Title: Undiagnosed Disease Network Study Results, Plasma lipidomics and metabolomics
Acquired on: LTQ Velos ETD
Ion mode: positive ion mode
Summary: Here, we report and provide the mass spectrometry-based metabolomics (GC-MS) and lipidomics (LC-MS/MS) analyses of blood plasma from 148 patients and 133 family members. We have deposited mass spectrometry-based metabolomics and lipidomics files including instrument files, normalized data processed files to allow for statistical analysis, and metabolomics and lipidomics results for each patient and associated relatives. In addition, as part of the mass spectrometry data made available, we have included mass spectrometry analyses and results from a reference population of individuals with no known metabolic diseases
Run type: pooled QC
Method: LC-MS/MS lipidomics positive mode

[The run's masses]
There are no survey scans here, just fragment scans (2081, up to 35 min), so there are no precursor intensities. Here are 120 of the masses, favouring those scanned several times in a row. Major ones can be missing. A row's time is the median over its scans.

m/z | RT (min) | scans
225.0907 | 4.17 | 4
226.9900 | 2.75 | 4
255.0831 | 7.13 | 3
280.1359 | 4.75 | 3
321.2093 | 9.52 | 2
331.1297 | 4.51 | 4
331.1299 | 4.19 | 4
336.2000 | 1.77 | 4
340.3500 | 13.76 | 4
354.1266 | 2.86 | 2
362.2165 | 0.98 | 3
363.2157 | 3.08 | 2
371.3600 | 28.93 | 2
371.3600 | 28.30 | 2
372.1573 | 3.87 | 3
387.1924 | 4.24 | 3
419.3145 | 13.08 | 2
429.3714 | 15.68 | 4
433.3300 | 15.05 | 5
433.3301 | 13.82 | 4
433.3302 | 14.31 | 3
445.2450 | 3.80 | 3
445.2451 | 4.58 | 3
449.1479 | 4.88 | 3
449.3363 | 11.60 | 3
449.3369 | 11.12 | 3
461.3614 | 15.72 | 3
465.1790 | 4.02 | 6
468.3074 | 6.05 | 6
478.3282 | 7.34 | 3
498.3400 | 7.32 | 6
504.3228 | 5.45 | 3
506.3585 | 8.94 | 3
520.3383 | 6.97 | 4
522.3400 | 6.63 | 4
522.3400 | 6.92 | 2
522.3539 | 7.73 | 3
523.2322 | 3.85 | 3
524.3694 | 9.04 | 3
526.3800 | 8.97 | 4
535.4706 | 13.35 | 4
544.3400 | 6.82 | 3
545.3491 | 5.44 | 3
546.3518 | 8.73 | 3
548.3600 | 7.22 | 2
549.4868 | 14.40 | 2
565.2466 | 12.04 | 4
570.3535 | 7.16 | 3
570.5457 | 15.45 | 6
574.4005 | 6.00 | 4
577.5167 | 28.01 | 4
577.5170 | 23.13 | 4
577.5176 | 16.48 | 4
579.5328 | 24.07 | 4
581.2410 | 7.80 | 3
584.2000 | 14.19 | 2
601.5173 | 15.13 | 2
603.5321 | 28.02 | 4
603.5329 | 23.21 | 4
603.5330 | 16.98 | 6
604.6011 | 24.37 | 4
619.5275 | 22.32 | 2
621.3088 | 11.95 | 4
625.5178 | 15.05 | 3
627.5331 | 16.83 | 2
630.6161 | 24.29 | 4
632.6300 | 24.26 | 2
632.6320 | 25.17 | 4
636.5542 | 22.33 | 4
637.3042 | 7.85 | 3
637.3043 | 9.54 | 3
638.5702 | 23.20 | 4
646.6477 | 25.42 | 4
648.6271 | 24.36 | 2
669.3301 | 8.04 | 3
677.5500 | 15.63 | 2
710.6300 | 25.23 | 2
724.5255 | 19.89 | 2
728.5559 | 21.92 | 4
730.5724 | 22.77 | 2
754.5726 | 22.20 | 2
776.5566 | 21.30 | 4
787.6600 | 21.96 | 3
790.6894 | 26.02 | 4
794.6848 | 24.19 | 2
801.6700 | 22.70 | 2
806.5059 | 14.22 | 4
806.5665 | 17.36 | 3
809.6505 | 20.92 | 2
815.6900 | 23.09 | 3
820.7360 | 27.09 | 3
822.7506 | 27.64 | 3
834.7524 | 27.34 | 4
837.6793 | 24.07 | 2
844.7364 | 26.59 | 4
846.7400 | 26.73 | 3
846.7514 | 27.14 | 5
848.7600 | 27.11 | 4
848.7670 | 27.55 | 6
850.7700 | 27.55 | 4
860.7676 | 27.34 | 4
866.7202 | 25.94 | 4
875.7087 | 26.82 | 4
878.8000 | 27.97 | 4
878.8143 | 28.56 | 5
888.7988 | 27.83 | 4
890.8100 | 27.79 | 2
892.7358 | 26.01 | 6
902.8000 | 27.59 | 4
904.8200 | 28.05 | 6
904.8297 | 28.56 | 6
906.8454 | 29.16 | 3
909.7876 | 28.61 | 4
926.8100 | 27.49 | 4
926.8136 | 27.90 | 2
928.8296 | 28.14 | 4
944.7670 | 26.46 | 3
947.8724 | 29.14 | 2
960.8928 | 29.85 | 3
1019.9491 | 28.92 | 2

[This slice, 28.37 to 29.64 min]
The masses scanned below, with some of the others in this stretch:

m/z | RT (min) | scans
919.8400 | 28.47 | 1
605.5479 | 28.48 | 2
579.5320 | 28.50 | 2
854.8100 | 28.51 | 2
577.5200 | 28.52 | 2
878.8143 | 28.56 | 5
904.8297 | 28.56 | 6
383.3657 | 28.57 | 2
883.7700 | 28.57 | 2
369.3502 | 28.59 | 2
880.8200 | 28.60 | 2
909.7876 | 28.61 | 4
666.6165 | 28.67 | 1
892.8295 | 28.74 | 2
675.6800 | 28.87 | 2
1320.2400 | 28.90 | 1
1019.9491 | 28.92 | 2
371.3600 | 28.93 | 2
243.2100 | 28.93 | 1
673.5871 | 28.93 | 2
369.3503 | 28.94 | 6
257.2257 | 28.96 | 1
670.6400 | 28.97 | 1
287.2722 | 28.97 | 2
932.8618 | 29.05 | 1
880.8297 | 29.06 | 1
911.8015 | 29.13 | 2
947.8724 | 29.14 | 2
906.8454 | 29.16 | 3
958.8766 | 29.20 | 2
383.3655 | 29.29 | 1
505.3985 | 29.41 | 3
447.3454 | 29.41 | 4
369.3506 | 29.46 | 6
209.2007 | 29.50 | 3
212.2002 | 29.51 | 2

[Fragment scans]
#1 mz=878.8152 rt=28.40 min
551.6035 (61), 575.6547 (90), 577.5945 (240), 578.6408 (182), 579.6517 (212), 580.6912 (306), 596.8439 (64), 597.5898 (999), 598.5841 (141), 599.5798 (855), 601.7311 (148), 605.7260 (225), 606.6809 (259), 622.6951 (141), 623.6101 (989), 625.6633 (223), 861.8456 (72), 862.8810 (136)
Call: Best ion formula, uncertain: C55H108NO6+.

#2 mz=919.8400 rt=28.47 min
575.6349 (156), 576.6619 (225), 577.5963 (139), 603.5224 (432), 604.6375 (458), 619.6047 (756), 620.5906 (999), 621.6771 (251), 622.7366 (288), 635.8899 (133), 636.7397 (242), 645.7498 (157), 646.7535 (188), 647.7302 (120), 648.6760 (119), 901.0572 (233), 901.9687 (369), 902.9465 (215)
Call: Best ion formula, uncertain: C57H111N2O6+. Another ion of the same compound would help confirm this.

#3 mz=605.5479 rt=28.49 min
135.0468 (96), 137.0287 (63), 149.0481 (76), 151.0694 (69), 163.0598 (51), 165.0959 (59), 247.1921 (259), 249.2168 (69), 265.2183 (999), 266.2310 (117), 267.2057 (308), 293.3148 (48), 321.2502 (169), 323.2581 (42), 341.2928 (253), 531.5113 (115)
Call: Composition C39H73O4+; not identified further. This scan alone may not settle the call.

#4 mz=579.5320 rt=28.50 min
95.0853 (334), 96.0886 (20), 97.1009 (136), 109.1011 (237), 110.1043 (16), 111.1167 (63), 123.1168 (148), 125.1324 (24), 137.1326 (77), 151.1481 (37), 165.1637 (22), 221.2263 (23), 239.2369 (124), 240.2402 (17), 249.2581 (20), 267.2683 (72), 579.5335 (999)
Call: Best ion formula, uncertain: C37H71O4+.
Fragment ions:
  m/z 579.5335 C37H71O4+ precursor
  m/z 267.2683 C18H35O+
  m/z 249.2581 C18H33+
  m/z 239.2369 C16H31O+
  m/z 221.2263 C16H29+
  m/z 165.1637 C12H21+
  m/z 151.1481 C11H19+
  m/z 137.1326 C10H17+
  m/z 125.1324 C9H17+
  m/z 123.1168 C9H15+
  m/z 111.1167 C8H15+
  m/z 109.1011 C8H13+
  m/z 97.1009 C7H13+
  m/z 95.0853 C7H11+

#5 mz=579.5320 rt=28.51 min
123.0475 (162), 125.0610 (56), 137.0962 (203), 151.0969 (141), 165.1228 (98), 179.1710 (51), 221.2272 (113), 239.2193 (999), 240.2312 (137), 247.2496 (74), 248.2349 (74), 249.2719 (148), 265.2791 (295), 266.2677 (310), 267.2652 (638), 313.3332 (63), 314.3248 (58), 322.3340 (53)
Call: Composition C37H71O4+; not identified further. This scan alone may not settle the call.

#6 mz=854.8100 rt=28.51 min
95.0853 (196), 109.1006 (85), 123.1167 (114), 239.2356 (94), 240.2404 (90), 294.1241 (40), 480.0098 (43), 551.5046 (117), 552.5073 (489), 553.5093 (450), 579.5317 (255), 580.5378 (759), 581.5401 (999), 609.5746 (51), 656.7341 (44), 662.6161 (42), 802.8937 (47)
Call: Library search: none. No confident formula. Low-mass fragments fit 123.1167 C9H15+, 109.1006 C8H13+, 95.0853 C7H11+.

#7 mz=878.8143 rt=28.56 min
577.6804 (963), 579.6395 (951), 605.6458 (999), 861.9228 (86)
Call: Best ion formula, uncertain: C55H108NO6+.

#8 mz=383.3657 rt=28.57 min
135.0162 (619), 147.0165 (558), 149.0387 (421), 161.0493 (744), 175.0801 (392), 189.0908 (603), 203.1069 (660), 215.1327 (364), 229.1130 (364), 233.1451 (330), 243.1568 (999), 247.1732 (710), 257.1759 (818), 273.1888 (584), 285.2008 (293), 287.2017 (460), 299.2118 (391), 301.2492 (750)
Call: Composition C28H47+; not identified further. This scan alone may not settle the call. Some main peaks are unassigned, so the spectrum may be mixed.

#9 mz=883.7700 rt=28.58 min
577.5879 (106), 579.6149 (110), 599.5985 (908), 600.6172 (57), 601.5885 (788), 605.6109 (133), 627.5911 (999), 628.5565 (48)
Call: Likely formula C55H104O6 ([M+Na]+, ion C55H104NaO6+). Class: Glycerolipids. This scan alone may not settle the call.
Fragment ions:
  m/z 627.5911 C39H79O5+
  m/z 601.5885 C39H78NaO2+
  m/z 599.5985 C38H79O4+

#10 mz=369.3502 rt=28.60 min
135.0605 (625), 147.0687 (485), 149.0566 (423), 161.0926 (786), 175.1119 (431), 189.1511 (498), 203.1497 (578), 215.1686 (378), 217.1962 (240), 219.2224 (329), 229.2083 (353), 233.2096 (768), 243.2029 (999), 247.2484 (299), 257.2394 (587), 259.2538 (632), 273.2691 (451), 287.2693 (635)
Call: Composition C27H45+; not identified further. This scan alone may not settle the call. Some main peaks are unassigned, so the spectrum may be mixed.

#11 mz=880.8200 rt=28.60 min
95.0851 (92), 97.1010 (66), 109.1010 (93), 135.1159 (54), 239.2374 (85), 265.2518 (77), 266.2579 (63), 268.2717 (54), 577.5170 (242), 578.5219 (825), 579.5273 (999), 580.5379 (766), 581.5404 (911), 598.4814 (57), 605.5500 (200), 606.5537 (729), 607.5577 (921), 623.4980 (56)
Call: Composition C55H108NO6+; not identified further. The selected precursor is its M+2 isotope peak.

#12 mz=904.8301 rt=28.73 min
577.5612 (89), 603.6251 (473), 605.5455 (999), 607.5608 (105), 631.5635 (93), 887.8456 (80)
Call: Composition C57H110NO6+; not identified further.

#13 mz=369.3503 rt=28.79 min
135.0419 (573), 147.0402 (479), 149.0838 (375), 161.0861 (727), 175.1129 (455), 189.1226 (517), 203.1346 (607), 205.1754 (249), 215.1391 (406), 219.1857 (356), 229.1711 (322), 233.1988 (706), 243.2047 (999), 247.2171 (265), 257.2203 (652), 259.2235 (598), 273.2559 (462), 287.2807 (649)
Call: Best ion formula, uncertain: C27H45+. This scan alone may not settle the call. Some main peaks are unassigned, so the spectrum may be mixed.

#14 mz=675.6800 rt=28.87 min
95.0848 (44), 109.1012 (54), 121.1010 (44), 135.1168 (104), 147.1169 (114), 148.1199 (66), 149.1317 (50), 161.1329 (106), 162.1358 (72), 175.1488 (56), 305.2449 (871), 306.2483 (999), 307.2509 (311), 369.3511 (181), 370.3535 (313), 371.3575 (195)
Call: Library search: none. No confident formula. Low-mass fragments fit 161.1329 C12H17+, 147.1169 C11H15+, 135.1168 C10H15+, 109.1012 C8H13+.

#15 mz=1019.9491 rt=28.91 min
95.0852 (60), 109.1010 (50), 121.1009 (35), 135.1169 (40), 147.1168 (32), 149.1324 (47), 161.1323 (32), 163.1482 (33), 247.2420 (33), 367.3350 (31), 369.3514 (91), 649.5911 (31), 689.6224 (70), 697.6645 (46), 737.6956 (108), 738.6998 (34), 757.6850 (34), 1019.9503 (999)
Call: Likely formula C72H122O2 ([M+H]+, ion C72H123O2+). This scan alone may not settle the call.
Structure candidates for C72H122O2 [M+H]+, most likely first:
  CC(C)CCCC(C)C1CCC2C3CC=C4CC(CCCCCCCCC=CCCCCCCCC(=O)OC5CCC6(C)C(=CCC7C6CCC6(C)C(C(C)CCCC(C)C)CCC76)C5)CCC4(C)C3CCC12C: 0.25
  something else: 0.75
Fragment ions:
  m/z 1019.9503 C72H123O2+ precursor
  m/z 757.6850 C53H89O2+
  m/z 737.6956 C54H89+
  m/z 697.6645 C51H85+
  m/z 689.6224 C48H81O2+
  m/z 649.5911 C45H77O2+
  m/z 369.3514 C27H45+
  m/z 367.3350 C27H43+
  m/z 247.2420 C18H31+
  m/z 163.1482 C12H19+
  m/z 161.1323 C12H17+
  m/z 149.1324 C11H17+
  m/z 147.1168 C11H15+
  m/z 135.1169 C10H15+
  m/z 121.1009 C9H13+
  m/z 109.1010 C8H13+
  m/z 95.0852 C7H11+

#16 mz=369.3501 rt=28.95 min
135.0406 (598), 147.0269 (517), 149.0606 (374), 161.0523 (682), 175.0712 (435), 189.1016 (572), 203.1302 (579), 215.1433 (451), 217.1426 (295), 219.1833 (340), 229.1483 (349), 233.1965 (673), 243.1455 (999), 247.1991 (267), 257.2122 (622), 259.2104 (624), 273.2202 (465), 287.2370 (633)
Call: Composition C27H45+; not identified further. This scan alone may not settle the call. Some main peaks are unassigned, so the spectrum may be mixed.

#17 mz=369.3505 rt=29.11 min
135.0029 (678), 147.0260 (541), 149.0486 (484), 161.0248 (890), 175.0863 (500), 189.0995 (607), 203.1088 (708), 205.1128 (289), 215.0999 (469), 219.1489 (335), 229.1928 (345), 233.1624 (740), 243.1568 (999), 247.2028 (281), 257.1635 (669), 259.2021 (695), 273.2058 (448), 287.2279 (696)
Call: Composition C27H45+; not identified further. This scan alone may not settle the call. Some main peaks are unassigned, so the spectrum may be mixed.

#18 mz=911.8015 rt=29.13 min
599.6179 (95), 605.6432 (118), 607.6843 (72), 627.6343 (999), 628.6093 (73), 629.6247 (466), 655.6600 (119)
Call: Composition C57H108NaO6+; not identified further. This scan alone may not settle the call.

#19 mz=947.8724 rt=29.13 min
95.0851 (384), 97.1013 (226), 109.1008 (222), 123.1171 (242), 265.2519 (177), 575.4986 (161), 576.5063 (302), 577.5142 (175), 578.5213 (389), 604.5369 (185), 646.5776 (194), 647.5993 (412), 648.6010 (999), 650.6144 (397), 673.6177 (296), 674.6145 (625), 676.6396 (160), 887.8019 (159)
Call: Best ion formula, uncertain: C59H115N2O6+. Another ion of the same compound would help confirm this.

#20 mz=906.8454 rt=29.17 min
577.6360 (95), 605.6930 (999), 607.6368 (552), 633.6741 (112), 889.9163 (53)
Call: Best ion formula, uncertain: C57H112NO6+.

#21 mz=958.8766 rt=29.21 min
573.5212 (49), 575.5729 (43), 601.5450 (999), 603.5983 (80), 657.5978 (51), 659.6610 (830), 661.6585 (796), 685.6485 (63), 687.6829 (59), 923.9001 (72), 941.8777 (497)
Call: Best ion formula, uncertain: C61H116NO6+.

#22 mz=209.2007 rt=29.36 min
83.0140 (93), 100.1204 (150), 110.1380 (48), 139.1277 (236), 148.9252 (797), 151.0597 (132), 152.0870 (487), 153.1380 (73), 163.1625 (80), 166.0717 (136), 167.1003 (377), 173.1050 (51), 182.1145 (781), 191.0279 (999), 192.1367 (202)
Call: Composition C13H25N2+; not identified further. This scan alone may not settle the call. Some main peaks are unassigned, so the spectrum may be mixed.

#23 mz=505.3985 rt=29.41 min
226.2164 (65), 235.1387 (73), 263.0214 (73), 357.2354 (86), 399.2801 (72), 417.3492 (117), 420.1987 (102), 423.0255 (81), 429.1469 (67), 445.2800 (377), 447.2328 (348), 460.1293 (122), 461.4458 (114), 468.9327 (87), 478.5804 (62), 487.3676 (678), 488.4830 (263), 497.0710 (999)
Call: Best ion formula, uncertain: C30H53N2O4+. This scan alone may not settle the call. Some main peaks are unassigned, so the spectrum may be mixed.

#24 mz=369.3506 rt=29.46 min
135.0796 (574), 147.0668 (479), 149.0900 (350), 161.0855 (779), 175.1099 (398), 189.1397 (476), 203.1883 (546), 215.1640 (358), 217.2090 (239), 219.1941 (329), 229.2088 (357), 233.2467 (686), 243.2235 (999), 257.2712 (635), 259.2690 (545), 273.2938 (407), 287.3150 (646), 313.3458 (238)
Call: Best ion formula, uncertain: C27H45+. This scan alone may not settle the call. Some main peaks are unassigned, so the spectrum may be mixed.

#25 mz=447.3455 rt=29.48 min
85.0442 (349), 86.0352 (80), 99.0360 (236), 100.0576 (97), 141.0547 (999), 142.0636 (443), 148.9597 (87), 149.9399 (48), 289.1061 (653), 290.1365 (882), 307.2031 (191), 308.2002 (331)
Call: Best ion formula, uncertain: C28H47O4+. Some main peaks are unassigned, so the spectrum may be mixed.

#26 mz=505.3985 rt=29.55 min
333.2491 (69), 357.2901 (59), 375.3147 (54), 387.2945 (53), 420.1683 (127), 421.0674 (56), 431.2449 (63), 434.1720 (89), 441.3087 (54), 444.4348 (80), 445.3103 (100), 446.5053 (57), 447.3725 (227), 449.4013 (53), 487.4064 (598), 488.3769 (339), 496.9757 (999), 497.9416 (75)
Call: Best ion formula, uncertain: C30H53N2O4+. This scan alone may not settle the call. Some main peaks are unassigned, so the spectrum may be mixed.

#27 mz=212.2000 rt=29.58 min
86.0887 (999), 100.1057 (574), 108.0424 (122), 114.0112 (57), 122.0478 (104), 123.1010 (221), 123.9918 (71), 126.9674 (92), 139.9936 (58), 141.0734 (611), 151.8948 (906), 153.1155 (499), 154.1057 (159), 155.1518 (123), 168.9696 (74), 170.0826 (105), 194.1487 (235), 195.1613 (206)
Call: Best ion formula, uncertain: C13H26NO+. Some main peaks are unassigned, so the spectrum may be mixed.

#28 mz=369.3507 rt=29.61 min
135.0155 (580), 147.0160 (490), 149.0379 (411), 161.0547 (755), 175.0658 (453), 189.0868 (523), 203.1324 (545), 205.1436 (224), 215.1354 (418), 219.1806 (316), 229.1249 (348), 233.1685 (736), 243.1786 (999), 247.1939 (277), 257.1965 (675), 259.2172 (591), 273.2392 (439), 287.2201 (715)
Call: Composition C27H45+; not identified further. This scan alone may not settle the call. Some main peaks are unassigned, so the spectrum may be mixed.

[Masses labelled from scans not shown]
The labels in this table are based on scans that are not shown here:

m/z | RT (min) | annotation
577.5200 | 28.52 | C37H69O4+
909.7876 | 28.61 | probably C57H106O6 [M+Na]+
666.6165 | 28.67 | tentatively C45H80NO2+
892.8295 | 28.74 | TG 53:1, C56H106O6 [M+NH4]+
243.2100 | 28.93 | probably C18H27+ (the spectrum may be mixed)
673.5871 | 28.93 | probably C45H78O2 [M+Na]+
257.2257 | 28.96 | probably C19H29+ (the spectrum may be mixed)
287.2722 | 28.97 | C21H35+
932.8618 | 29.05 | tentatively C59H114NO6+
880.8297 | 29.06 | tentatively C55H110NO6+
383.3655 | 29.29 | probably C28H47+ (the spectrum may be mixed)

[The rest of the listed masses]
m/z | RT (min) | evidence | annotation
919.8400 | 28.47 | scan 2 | tentatively C57H111N2O6+
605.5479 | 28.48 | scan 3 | probably C39H73O4+
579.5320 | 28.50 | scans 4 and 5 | tentatively C37H71O4+
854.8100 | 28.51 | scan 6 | unknown
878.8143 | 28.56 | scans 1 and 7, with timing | probably [M+NH4]+ of the molecule that gives 883.7700 (C55H104O6)
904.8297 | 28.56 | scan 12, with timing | probably [M+NH4]+ of the molecule that gives 909.7876 (C57H106O6)
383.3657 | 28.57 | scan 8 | probably C28H47+ (the spectrum may be mixed)
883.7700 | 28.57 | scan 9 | probably C55H104O6 [M+Na]+
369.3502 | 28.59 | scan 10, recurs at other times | probably C27H45+ (the spectrum may be mixed) (perhaps background, or a peak's tail)
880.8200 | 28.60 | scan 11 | perhaps an isotope peak of C55H108NO6+
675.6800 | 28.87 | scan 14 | unknown
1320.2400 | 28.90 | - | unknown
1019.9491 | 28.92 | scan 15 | probably C72H122O2 [M+H]+
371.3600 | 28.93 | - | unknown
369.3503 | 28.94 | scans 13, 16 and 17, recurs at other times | tentatively C27H45+ (the spectrum may be mixed) (perhaps background, or a peak's tail)
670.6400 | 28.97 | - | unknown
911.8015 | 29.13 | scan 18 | probably C57H108NaO6+
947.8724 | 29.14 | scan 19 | tentatively C59H115N2O6+
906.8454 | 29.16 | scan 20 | tentatively C57H112NO6+
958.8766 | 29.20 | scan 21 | tentatively C61H116NO6+
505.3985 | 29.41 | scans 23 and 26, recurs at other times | tentatively C30H53N2O4+ (the spectrum may be mixed) (perhaps background, or a peak's tail)
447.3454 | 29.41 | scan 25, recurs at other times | tentatively C28H47O4+ (the spectrum may be mixed) (perhaps background, or a peak's tail)
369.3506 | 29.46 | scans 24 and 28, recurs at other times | tentatively C27H45+ (the spectrum may be mixed) (perhaps background, or a peak's tail)
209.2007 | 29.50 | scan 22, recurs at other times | probably C13H25N2+ (the spectrum may be mixed) (perhaps background, or a peak's tail)
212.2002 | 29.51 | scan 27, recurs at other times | tentatively C13H26NO+ (the spectrum may be mixed) (perhaps background, or a peak's tail)

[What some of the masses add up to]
- At 28.57 min, 2 masses probably come from one molecule, C55H104O6: 883.7700 [M+Na]+ and 878.8143 [M+NH4]+.
- At 28.61 min, 2 masses probably come from one molecule, C57H106O6: 909.7876 [M+Na]+ and 904.8297 [M+NH4]+.